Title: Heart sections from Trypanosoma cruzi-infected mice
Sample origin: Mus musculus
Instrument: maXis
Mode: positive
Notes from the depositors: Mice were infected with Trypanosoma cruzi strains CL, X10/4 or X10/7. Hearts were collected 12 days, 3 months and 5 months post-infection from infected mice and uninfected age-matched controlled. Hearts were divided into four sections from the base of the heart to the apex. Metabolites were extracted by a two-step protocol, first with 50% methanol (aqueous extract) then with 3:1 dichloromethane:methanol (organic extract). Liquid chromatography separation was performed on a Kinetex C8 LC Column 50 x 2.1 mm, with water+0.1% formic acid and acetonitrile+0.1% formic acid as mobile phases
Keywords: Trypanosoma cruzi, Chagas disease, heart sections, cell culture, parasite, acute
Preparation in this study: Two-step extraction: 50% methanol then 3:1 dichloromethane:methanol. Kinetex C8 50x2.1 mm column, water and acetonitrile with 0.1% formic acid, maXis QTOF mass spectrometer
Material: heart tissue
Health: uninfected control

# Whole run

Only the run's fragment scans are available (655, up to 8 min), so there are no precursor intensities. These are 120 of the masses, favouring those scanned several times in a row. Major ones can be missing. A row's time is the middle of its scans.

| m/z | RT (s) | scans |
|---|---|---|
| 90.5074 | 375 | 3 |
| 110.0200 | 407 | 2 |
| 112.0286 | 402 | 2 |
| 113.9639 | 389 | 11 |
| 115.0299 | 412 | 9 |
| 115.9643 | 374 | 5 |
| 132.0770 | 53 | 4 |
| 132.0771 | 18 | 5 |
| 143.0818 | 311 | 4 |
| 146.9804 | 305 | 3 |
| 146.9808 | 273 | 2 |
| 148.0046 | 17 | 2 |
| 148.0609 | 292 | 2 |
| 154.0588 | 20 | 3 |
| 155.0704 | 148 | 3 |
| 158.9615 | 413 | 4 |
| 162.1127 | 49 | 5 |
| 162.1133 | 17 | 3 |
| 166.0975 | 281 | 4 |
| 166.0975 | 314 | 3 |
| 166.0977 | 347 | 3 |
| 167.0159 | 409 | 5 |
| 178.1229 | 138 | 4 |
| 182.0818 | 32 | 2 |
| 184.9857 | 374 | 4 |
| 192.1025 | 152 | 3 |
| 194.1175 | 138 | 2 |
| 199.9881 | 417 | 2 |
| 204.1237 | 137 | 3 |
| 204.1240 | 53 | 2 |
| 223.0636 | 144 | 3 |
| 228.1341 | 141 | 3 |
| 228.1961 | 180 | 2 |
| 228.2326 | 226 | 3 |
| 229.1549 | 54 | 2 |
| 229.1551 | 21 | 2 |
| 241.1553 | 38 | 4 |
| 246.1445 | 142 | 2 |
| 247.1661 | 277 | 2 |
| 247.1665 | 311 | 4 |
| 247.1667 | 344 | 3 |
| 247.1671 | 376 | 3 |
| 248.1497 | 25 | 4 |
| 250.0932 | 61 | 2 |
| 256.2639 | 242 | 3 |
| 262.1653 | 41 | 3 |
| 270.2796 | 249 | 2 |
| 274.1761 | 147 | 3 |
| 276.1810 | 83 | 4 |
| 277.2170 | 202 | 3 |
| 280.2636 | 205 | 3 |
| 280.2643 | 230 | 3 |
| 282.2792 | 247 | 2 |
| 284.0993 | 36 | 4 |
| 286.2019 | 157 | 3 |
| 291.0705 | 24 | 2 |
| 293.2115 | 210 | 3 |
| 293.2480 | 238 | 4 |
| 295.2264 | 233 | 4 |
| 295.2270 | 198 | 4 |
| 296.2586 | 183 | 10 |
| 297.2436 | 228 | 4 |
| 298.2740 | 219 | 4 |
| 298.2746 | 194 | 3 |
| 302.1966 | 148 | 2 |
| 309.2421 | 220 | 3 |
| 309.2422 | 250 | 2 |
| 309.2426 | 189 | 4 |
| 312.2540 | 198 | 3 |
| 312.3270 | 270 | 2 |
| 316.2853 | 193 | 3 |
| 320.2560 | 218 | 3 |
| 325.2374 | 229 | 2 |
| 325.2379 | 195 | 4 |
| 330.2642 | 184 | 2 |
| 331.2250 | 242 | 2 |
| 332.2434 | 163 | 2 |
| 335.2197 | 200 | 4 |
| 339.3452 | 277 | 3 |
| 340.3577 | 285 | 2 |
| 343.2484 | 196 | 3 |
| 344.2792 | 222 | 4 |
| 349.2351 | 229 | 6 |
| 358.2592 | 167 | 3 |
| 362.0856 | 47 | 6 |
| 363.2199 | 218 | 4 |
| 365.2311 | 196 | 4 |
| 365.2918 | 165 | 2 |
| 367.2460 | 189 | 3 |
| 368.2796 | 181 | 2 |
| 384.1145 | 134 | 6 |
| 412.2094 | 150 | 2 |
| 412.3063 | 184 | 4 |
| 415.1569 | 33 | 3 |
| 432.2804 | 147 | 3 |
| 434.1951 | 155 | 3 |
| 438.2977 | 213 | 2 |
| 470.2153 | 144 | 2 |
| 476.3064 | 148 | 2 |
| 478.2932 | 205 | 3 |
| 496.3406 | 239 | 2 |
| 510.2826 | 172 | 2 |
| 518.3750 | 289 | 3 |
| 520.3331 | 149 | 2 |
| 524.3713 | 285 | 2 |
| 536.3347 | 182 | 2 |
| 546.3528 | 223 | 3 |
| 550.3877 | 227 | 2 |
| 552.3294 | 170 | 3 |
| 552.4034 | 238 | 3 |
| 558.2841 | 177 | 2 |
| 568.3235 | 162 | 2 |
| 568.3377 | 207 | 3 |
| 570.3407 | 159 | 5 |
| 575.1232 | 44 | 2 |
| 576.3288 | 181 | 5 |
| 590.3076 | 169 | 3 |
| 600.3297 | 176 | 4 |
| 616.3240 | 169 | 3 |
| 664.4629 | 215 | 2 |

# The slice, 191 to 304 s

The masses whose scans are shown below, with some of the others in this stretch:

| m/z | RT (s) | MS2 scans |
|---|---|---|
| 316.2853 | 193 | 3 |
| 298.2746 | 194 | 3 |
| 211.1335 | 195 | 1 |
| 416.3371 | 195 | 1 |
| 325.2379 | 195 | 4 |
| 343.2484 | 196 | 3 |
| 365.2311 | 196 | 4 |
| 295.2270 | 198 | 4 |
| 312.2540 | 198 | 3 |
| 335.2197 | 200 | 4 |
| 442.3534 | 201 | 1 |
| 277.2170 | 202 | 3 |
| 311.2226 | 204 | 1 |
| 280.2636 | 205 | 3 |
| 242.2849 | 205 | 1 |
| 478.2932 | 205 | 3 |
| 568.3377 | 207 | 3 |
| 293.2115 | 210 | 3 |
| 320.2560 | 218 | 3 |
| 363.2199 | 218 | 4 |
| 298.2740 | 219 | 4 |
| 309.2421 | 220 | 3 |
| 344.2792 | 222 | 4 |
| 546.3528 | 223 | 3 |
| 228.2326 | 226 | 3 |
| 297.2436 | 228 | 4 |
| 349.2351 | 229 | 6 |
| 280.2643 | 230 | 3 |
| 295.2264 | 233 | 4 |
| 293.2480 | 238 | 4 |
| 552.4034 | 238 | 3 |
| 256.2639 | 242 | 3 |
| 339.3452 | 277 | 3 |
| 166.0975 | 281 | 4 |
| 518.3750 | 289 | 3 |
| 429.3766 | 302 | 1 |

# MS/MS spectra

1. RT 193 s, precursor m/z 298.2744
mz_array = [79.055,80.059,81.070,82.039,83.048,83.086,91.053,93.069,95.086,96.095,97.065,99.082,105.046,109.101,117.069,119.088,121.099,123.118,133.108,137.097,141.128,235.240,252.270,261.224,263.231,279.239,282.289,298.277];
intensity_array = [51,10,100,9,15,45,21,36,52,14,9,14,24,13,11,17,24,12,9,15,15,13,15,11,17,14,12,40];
Ion C18H36NO2+, likely [M+H]+ of C18H35NO2; structure open. Confidence 0.72.
Peak assignments: 298.277: C18H36NO2+ precursor; 252.270: C17H34N+ (loss of CH2O2); 235.240: C17H31+ (loss of CH5NO2); 141.128: C9H17O+; 137.097: C9H13O+; 123.118: C9H15+; 117.069: C9H9+; 109.101: C8H13+; 99.082: C6H11O+; 97.065: C6H9O+; 95.086: C7H11+; 93.069: C7H9+; 91.053: C7H7+; 83.086: C6H11+; 83.048: C5H7O+; 81.070: C6H9+; 79.055: C6H7+

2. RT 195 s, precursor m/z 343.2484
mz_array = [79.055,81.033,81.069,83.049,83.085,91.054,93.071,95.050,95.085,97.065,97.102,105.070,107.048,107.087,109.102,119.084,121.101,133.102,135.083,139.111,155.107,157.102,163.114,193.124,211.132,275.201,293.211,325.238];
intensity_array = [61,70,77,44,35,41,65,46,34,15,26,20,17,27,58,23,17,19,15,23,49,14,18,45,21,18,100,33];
Ion C19H35O5+, likely [M+H]+ of C19H34O5; structure open. Confidence 0.82.
Peak assignments: 325.238: C19H33O4+ (loss of H2O); 293.211: C18H29O3+; 275.201: C18H27O2+; 211.132: C12H19O3+; 157.102: C12H13+; 155.107: C9H15O2+; 139.111: C9H15O+; 133.102: C10H13+; 121.101: C9H13+; 119.084: C9H11+; 109.102: C8H13+; 107.087: C8H11+; 105.070: C8H9+; 97.102: C7H13+; 97.065: C6H9O+; 95.085: C7H11+; 95.050: C6H7O+; 93.071: C7H9+; 91.054: C7H7+; 83.085: C6H11+; 83.049: C5H7O+; 81.069: C6H9+; 81.033: C5H5O+; 79.055: C6H7+

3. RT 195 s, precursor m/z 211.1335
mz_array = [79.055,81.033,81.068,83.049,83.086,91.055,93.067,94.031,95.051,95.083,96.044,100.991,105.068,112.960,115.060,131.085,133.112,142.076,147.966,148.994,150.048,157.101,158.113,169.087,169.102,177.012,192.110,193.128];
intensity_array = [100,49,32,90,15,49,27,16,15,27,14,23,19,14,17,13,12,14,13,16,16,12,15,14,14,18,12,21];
Composition C12H19O3+; not identified further. Some main peaks are unassigned, so the spectrum may be mixed.

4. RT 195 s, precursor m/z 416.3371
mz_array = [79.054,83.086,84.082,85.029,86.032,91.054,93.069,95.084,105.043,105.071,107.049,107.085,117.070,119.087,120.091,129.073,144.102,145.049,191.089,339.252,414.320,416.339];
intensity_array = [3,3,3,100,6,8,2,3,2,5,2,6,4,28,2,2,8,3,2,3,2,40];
Fragments are those of a acylcarnitine. Mass fits CAR 16:0;O, C23H45NO5, as [M+H]+.
Peak assignments: 416.339: C23H46NO5+ precursor; 144.102: C7H14NO2+; 119.087: C9H11+; 117.070: C9H9+; 107.085: C8H11+; 105.071: C8H9+; 91.054: C7H7+; 85.029: C4H5O2+

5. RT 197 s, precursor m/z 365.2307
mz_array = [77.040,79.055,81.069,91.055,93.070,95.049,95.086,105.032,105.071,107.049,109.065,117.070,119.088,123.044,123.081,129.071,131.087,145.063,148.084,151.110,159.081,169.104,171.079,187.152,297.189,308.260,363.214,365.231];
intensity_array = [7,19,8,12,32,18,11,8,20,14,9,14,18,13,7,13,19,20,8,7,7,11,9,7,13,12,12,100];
Comes out with scan 2, and the two masses fit one molecule, C19H34O5, as [M+H]+ there and [M+Na]+ here. So this ion is probably C19H34NaO5+.
Peak assignments: 365.231: C19H34NaO5+ precursor; 159.081: C11H11O+; 145.063: C8H10NaO+; 131.087: C10H11+; 129.071: C10H9+; 123.081: C8H11O+; 123.044: C7H7O2+; 117.070: C9H9+; 109.065: C7H9O+; 107.049: C7H7O+; 105.071: C8H9+; 95.086: C7H11+; 95.049: C6H7O+; 93.070: C7H9+; 91.055: C7H7+; 79.055: C6H7+; 77.040: C6H5+

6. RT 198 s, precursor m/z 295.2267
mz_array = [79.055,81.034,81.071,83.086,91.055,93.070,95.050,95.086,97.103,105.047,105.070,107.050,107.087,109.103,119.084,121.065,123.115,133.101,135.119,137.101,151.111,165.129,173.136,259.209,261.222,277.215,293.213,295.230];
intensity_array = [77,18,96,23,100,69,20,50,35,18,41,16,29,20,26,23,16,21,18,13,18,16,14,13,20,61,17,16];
Composition C18H31O3+; not identified further. This scan alone may not settle the call. Confidence 0.98.
Peak assignments: 295.230: C18H31O3+ precursor; 277.215: C18H29O2+ (loss of H2O); 151.111: C10H15O+; 133.101: C10H13+; 121.065: C8H9O+; 107.087: C8H11+; 107.050: C7H7O+; 105.070: C8H9+; 97.103: C7H13+; 95.086: C7H11+; 95.050: C6H7O+; 93.070: C7H9+; 91.055: C7H7+; 83.086: C6H11+; 81.071: C6H9+; 81.034: C5H5O+; 79.055: C6H7+

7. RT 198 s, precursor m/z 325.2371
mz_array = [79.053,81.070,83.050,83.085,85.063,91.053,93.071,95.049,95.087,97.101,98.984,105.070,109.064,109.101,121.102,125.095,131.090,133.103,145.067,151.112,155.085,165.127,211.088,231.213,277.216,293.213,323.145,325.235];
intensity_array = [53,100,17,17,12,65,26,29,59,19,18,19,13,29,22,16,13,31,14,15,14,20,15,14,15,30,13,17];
Comes out with scan 2, and together they fit one molecule, C19H34O5, as [M+H]+ there and [M+H-H2O]+ here. The ion is then C19H33O4+.
Peak assignments: 325.235: C19H33O4+ precursor; 293.213: C18H29O3+ (loss of CH4O); 277.216: C18H29O2+ (loss of CH4O2); 231.213: C17H27+ (loss of C2H6O4); 165.127: C11H17O+; 155.085: C12H11+; 151.112: C10H15O+; 125.095: C8H13O+; 121.102: C9H13+; 109.101: C8H13+; 109.064: C7H9O+; 105.070: C8H9+; 97.101: C7H13+; 95.087: C7H11+; 95.049: C6H7O+; 93.071: C7H9+; 91.053: C7H7+; 83.085: C6H11+; 83.050: C5H7O+; 81.070: C6H9+; 79.053: C6H7+

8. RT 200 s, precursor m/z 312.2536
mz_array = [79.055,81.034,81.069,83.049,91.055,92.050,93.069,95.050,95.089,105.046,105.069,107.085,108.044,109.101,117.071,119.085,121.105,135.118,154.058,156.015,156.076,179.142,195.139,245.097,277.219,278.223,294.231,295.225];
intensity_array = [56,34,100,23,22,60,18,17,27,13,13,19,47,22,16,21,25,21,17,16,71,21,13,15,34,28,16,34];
Composition C18H34NO3+; not identified further. Confidence 1.00.
Peak assignments: 295.225: C18H31O3+ (loss of NH3); 277.219: C18H29O2+ (loss of H2O + NH3); 195.139: C12H19O2+; 179.142: C12H19O+; 135.118: C10H15+; 119.085: C9H11+; 117.071: C9H9+; 109.101: C8H13+; 107.085: C8H11+; 105.069: C8H9+; 95.050: C6H7O+; 93.069: C7H9+; 91.055: C7H7+; 83.049: C5H7O+; 81.069: C6H9+; 81.034: C5H5O+; 79.055: C6H7+

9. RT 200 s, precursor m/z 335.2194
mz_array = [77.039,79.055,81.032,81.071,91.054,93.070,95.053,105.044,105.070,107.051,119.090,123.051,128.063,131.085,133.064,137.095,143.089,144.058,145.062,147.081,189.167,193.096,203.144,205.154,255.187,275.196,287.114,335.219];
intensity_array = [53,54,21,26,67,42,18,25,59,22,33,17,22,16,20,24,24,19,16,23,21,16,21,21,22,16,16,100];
Fragments with one fitting formula: 105.070 C8H9+, 81.071 C6H9+, 79.055 C6H7+. No confident formula. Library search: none.

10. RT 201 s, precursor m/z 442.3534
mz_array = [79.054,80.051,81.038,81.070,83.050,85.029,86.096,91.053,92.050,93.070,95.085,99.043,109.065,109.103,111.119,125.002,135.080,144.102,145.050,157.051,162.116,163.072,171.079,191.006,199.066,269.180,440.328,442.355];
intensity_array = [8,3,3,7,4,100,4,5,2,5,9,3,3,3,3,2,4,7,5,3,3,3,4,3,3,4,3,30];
CAR 18:1;O, C25H47NO5, [M+H]+; acylcarnitine by its class-specific fragments.
Peak assignments: 442.355: C25H48NO5+ precursor; 145.050: C6H9O4+; 144.102: C7H14NO2+; 95.085: C7H11+; 93.070: C7H9+; 91.053: C7H7+; 86.096: C5H12N+; 85.029: C4H5O2+; 81.070: C6H9+; 79.054: C6H7+

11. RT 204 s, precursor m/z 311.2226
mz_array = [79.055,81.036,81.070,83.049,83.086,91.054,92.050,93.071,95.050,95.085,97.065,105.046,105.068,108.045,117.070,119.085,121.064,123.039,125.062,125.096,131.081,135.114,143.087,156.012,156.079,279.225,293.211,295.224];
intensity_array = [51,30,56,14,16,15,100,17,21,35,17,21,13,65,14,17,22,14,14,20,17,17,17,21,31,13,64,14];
Tentative composition C18H31O4+. Confidence 0.61.
Peak assignments: 293.211: C18H29O3+ (loss of H2O); 143.087: C11H11+; 125.096: C8H13O+; 121.064: C8H9O+; 119.085: C9H11+; 117.070: C9H9+; 97.065: C6H9O+; 95.085: C7H11+; 95.050: C6H7O+; 93.071: C7H9+; 91.054: C7H7+; 83.086: C6H11+; 83.049: C5H7O+; 81.070: C6H9+; 79.055: C6H7+

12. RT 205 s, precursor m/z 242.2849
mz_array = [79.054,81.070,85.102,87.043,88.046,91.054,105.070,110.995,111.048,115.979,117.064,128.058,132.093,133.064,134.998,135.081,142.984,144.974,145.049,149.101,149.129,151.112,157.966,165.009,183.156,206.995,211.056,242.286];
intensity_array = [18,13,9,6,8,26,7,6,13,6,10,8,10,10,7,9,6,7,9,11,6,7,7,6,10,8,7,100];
Tentative composition C16H36N+.

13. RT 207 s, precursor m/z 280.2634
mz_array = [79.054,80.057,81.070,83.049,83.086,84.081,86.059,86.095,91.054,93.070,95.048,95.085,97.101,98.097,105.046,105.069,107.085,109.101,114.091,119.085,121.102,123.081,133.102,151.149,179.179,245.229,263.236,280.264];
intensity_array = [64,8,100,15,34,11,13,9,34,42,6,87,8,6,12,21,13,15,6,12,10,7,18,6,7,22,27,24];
Composition C18H34NO+; not identified further. Confidence 0.99.
Peak assignments: 280.264: C18H34NO+ precursor; 263.236: C18H31O+ (loss of NH3); 245.229: C18H29+ (loss of H2O + NH3); 179.179: C13H23+; 151.149: C11H19+; 133.102: C10H13+; 123.081: C8H11O+; 121.102: C9H13+; 119.085: C9H11+; 114.091: C6H12NO+; 109.101: C8H13+; 107.085: C8H11+; 105.069: C8H9+; 98.097: C6H12N+; 97.101: C7H13+; 95.085: C7H11+; 95.048: C6H7O+; 93.070: C7H9+; 91.054: C7H7+; 86.095: C5H12N+; 86.059: C4H8NO+; 84.081: C5H10N+; 83.086: C6H11+; 83.049: C5H7O+; 81.070: C6H9+; 79.054: C6H7+

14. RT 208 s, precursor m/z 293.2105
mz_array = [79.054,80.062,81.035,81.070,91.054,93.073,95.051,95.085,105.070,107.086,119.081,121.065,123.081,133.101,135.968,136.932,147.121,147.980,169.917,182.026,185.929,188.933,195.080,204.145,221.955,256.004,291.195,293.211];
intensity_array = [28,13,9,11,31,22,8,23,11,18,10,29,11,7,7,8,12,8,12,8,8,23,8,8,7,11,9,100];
Tentative composition C18H29O3+.

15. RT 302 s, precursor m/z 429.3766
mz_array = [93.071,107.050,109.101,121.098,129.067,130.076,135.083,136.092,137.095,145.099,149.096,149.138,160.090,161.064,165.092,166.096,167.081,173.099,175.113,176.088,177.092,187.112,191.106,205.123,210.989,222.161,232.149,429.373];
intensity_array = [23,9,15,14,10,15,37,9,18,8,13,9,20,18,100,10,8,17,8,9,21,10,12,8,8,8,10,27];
Tentative composition C29H49O2+. This scan alone may not settle the call. Confidence 0.87.
Peak assignments: 429.373: C29H49O2+ precursor; 205.123: C13H17O2+; 191.106: C12H15O2+; 187.112: C13H15O+; 177.092: C11H13O2+; 175.113: C12H15O+; 165.092: C10H13O2+; 149.096: C10H13O+; 137.095: C9H13O+; 109.101: C8H13+; 107.050: C7H7O+; 93.071: C7H9+

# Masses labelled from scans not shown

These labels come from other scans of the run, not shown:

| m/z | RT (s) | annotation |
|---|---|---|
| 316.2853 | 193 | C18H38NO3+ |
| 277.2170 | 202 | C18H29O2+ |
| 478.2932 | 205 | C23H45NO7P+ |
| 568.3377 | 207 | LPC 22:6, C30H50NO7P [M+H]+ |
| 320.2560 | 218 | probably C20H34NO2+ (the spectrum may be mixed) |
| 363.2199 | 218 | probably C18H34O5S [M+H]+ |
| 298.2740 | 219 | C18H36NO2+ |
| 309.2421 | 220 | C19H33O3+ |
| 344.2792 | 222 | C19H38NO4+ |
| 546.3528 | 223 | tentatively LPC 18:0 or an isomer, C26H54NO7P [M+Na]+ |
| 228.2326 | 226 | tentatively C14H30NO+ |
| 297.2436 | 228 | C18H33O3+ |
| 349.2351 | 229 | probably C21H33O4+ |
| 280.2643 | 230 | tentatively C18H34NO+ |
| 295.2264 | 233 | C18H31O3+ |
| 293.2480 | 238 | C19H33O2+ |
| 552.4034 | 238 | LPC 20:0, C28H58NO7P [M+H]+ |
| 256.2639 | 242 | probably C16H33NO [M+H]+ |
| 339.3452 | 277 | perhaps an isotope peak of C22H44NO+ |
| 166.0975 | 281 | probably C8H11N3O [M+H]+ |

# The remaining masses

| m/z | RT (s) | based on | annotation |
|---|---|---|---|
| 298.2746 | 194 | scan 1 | probably C18H35NO2 [M+H]+ |
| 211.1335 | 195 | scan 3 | probably C12H19O3+ (the spectrum may be mixed) |
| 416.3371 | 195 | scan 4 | CAR 16:0;O, C23H45NO5 [M+H]+ |
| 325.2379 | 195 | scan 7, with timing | probably [M+H-H2O]+ of the molecule that gives 343.2484 (C19H34O5) |
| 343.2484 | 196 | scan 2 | probably C19H34O5 [M+H]+ |
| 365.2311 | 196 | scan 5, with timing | probably [M+Na]+ of the molecule that gives 343.2484 (C19H34O5) |
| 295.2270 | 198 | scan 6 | probably C18H31O3+ |
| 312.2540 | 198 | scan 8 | C18H34NO3+ |
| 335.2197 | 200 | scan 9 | unlabelled |
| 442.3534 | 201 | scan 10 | CAR 18:1;O, C25H47NO5 [M+H]+ |
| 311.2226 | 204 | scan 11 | tentatively C18H31O4+ |
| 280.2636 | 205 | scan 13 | C18H34NO+ |
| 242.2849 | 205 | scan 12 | tentatively C16H36N+ |
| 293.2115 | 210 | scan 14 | tentatively C18H29O3+ |
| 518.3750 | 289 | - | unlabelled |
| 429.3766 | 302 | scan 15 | tentatively C29H49O2+ |

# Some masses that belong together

- At 196 s, 3 masses probably come from one molecule, C19H34O5: 343.2484 [M+H]+, 365.2311 [M+Na]+ and 325.2379 [M+H-H2O]+.